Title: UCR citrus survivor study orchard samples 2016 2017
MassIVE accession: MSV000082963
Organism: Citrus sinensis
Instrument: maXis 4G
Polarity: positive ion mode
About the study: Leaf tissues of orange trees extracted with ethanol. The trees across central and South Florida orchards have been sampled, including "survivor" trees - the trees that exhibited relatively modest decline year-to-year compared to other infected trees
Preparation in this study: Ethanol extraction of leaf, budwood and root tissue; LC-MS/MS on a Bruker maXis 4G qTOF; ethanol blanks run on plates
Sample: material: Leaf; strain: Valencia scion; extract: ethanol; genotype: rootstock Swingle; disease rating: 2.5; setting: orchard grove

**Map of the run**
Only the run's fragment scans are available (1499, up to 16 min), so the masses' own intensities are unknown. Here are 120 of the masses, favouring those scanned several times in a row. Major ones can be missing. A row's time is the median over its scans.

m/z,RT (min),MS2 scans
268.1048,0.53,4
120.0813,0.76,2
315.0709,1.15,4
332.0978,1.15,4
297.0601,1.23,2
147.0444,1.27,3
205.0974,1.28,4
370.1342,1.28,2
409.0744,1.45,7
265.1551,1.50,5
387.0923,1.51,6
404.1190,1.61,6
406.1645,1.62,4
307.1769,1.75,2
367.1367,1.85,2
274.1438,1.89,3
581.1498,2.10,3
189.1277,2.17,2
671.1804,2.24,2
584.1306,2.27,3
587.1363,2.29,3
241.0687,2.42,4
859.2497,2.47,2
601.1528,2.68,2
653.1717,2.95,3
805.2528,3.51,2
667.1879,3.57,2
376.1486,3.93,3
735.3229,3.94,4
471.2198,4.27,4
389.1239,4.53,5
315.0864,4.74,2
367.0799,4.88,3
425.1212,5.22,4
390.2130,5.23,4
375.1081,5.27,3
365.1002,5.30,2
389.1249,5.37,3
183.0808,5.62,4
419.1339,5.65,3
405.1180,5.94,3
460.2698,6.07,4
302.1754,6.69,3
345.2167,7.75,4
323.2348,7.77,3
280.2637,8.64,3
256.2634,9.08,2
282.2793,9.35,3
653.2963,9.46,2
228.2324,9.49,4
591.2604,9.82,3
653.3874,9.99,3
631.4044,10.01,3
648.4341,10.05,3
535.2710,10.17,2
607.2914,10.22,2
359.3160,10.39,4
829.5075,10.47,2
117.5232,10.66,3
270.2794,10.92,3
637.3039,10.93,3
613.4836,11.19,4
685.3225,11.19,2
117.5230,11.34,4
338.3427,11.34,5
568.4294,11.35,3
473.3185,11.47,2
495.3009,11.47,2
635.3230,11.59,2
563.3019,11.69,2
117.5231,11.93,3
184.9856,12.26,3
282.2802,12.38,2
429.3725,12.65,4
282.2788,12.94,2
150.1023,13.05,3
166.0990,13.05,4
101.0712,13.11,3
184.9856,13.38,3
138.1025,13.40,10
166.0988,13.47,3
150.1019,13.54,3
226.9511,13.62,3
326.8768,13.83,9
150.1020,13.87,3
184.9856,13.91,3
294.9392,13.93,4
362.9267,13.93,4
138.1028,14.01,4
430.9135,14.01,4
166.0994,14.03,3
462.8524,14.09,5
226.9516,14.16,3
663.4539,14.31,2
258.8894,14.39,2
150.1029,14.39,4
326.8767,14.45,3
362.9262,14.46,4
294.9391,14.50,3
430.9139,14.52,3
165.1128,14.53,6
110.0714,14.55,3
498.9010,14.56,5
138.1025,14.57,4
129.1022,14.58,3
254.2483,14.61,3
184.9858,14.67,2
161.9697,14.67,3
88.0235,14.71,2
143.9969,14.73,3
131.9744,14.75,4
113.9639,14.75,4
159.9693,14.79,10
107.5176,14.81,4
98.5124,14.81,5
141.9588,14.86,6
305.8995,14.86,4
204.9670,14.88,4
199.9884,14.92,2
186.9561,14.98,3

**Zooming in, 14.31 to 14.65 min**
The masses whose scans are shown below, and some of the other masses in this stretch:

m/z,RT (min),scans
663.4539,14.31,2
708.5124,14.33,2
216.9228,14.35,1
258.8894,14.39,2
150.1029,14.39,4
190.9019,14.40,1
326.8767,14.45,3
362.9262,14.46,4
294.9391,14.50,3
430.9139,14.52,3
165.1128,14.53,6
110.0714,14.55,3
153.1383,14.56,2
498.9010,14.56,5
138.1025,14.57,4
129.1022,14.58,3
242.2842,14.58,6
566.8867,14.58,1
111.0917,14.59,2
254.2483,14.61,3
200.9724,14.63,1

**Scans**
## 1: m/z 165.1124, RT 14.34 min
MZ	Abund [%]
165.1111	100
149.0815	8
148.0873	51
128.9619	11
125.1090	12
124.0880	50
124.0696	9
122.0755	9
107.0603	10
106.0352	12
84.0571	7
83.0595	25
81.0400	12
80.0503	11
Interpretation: Tentative formulas, best first: C8H13N4+ 0.95. If C8H13N4+: peaks explained: 149.0815 C7H9N4+, 148.0873 C8H10N3+, 124.0880 C6H10N3+, 107.0603 C6H7N2+, 83.0595 C4H7N2+, 80.0503 C5H6N+.

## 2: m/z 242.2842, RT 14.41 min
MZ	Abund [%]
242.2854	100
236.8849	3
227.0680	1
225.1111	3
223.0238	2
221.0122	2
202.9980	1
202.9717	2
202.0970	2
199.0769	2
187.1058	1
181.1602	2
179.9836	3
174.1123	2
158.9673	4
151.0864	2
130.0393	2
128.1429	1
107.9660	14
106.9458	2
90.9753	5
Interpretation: Best ion formula, uncertain: C16H36N+.

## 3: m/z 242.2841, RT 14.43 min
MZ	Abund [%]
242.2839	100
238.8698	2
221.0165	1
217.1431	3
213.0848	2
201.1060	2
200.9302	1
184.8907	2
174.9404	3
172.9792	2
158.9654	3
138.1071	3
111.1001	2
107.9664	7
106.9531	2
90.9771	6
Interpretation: Best ion formula, uncertain: C16H36N+.

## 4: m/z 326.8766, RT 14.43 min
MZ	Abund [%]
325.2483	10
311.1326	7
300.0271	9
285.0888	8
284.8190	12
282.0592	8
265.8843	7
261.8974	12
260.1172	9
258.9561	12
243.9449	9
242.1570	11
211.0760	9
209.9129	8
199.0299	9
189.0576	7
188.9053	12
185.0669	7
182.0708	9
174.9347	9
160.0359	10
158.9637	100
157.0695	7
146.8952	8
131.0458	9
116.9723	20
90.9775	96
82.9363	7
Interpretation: Likely inorganic or metal-containing ion. This scan alone may not settle the call. Estimated probability 0.78.

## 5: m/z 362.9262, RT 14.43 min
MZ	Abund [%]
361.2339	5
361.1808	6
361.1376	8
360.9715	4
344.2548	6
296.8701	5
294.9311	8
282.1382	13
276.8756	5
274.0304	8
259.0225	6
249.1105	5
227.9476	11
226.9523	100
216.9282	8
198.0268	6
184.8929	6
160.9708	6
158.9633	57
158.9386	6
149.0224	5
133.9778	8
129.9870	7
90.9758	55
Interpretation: Likely salt cluster ion. Estimated probability 0.80.

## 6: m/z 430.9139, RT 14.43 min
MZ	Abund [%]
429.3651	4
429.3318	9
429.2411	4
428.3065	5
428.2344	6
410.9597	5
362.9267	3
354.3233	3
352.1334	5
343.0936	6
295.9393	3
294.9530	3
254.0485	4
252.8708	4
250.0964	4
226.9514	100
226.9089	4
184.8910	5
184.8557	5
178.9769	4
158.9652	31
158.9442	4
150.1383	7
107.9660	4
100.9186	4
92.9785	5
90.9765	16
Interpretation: Likely salt cluster ion. Estimated probability 0.80.

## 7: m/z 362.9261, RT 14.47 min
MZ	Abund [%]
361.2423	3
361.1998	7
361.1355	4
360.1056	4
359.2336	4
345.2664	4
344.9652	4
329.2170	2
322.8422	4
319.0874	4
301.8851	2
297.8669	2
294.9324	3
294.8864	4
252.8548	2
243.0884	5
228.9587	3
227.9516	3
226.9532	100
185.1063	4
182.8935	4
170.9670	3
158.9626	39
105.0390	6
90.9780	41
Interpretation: Likely salt cluster ion. Estimated probability 0.80.

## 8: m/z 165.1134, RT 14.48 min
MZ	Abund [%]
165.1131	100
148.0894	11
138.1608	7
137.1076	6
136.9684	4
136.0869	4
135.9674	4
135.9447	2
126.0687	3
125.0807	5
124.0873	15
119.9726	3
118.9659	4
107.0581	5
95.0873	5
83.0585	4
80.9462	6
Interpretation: Best ion formula, uncertain: C8H13N4+.

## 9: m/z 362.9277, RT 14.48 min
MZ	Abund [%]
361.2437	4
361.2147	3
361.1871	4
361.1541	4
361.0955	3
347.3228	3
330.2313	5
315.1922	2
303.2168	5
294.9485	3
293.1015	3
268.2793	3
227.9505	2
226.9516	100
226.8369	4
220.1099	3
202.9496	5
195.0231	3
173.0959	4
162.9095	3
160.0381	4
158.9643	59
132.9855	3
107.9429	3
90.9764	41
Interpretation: Likely salt cluster ion. Estimated probability 0.80.

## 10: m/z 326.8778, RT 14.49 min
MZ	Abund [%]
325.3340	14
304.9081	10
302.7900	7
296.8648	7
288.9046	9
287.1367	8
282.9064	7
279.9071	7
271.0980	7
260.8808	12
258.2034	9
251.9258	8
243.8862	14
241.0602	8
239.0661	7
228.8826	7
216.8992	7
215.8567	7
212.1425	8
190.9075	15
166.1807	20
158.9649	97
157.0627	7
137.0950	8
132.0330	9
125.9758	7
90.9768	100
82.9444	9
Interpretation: Likely inorganic or metal-containing ion. This scan alone may not settle the call. Estimated probability 0.78.

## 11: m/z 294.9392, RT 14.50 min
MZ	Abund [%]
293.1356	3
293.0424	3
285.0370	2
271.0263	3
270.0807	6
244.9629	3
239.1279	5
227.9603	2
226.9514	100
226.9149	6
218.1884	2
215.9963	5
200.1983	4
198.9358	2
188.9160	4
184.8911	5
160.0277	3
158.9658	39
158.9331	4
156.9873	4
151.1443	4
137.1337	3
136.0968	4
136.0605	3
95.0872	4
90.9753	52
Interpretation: Likely salt cluster ion. Estimated probability 0.97.

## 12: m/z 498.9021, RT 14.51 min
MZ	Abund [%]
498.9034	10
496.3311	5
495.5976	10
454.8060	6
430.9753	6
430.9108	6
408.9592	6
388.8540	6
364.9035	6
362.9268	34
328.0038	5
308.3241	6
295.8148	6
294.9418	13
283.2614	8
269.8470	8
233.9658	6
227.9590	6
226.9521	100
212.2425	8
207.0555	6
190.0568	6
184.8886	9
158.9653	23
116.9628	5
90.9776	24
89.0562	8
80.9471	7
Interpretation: Likely salt cluster ion. Estimated probability 0.80.

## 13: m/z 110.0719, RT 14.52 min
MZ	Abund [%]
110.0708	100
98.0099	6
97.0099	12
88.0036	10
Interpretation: Ion formula C5H8N3+; adduct and structure open. This scan alone may not settle the call.

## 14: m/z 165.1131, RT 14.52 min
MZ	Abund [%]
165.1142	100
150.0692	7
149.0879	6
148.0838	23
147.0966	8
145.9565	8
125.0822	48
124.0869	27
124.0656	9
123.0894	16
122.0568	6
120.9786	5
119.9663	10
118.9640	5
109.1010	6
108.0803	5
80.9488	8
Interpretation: Ion formula C8H13N4+; adduct and structure open. This scan alone may not settle the call.

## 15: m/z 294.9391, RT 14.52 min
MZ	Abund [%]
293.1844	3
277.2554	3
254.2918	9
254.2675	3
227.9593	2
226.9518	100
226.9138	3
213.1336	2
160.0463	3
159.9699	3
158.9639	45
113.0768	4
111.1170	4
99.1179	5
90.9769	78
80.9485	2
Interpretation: Likely salt cluster ion. Estimated probability 0.97.

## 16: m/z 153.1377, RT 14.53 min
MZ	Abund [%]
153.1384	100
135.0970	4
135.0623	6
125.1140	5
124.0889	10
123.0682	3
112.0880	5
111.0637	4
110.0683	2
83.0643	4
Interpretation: Best ion formula, uncertain: C9H17N2+. This scan alone may not settle the call.

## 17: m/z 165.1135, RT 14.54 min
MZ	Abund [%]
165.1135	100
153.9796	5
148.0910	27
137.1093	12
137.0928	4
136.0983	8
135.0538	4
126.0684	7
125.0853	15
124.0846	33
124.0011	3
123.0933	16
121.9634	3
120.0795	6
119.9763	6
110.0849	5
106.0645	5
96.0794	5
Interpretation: Ion formula C8H13N4+; adduct and structure open. This scan alone may not settle the call.

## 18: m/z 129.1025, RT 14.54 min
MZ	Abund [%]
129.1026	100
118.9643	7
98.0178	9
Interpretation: Ion formula C6H13N2O+; adduct and structure open. This scan alone may not settle the call.

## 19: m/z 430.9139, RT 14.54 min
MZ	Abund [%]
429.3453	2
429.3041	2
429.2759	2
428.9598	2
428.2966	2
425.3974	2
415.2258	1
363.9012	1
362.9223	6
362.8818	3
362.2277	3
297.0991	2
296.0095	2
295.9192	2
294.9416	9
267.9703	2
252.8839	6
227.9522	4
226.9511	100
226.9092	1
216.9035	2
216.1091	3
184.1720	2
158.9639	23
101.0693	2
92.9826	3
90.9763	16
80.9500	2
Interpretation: Likely salt cluster ion. Estimated probability 0.80.

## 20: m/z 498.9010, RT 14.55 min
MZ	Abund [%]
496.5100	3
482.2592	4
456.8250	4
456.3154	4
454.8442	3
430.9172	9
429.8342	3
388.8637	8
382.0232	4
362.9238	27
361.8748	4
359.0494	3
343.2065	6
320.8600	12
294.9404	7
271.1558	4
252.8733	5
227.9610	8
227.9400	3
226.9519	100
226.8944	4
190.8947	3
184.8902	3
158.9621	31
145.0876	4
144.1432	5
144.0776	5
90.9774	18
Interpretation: Likely salt cluster ion. Estimated probability 0.80.

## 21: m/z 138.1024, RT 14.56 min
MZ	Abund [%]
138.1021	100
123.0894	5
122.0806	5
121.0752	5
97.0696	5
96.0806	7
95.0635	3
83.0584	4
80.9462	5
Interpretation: Likely formula C7H11N3 ([M+H]+, ion C7H12N3+).

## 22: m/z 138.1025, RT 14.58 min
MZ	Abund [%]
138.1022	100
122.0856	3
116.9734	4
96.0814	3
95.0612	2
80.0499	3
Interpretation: Likely formula C7H11N3 ([M+H]+, ion C7H12N3+). Estimated probability 0.92.
Structure candidates, most likely first:
- 3,4,4a,5-tetrahydropyrrolo[1,2-c]pyrimidin-1-amine, NC1=NCCC2CC=CN12 as [M+H]+ (0.10)
- 4-N,4-N-dimethylpyridin-1-ium-1,4-diamine, CN(C)c1cc[n+](N)cc1 as [M]+ (0.05)
- C=CC=C(C=NNC)N=C as [M+H]+ (0.05)
- 5-methyl-3,4,6,7-tetrahydroimidazo[4,5-c]pyridine, CN1CCc2nc[nH]c2C1 as [M+H]+ (0.04)
- other (0.76)
Peaks:
- m/z 80.0499 C5H6N+ (C2H6N2 lost)
- m/z 95.0612 C5H7N2+ (C2H5N lost)
- m/z 96.0814 C6H10N+ (CH2N2 lost)
- m/z 138.1022 C7H12N3+ (precursor)

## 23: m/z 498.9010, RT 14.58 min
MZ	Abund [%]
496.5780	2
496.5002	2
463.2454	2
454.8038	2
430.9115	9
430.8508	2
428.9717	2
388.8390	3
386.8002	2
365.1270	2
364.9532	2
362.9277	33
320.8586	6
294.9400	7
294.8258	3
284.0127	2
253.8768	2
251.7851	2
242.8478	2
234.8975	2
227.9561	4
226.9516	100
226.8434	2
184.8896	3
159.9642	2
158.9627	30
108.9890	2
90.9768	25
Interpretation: Likely salt cluster ion. Estimated probability 0.80.

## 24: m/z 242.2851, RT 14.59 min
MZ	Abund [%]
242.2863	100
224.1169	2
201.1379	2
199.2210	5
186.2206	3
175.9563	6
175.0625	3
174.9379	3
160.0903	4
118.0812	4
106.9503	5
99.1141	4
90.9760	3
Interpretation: Ion formula C16H36N+; adduct and structure open. This scan alone may not settle the call.

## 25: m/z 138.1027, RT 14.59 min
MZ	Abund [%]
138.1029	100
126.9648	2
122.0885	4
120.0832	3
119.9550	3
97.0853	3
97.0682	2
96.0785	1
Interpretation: Best ion formula, uncertain: C7H12N3+.

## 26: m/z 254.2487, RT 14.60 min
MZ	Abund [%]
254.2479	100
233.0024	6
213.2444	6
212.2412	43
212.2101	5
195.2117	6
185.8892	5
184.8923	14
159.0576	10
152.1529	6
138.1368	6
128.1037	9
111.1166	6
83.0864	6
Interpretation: Ion formula C16H32NO+; adduct and structure open. This scan alone may not settle the call.

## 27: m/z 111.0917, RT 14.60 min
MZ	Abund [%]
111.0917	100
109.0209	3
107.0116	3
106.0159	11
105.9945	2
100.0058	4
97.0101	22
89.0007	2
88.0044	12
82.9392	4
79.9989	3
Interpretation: Best ion formula, uncertain: C6H11N2+. This scan alone may not settle the call.

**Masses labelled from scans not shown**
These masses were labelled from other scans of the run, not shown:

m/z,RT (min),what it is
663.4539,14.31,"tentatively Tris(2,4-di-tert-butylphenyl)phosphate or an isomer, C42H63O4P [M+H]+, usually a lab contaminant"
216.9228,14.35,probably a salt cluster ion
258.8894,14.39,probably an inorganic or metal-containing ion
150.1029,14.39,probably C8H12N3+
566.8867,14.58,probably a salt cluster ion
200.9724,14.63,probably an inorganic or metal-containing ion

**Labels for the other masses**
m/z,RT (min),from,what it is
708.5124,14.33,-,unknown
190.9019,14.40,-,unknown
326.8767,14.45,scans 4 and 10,probably an inorganic or metal-containing ion
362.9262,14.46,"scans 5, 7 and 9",probably a salt cluster ion
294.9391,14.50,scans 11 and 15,probably a salt cluster ion
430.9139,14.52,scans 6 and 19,probably a salt cluster ion
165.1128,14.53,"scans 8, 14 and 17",tentatively C8H13N4+
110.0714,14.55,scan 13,probably C5H8N3+
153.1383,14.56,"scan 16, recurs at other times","tentatively C9H17N2+ (perhaps background, or a peak's tail)"
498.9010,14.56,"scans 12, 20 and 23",probably a salt cluster ion
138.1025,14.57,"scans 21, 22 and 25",probably C7H11N3 [M+H]+
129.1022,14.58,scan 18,probably C6H13N2O+
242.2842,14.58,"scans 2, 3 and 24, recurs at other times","tentatively C16H36N+ (perhaps background, or a peak's tail)"
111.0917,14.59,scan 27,tentatively C6H11N2+
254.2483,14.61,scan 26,probably C16H32NO+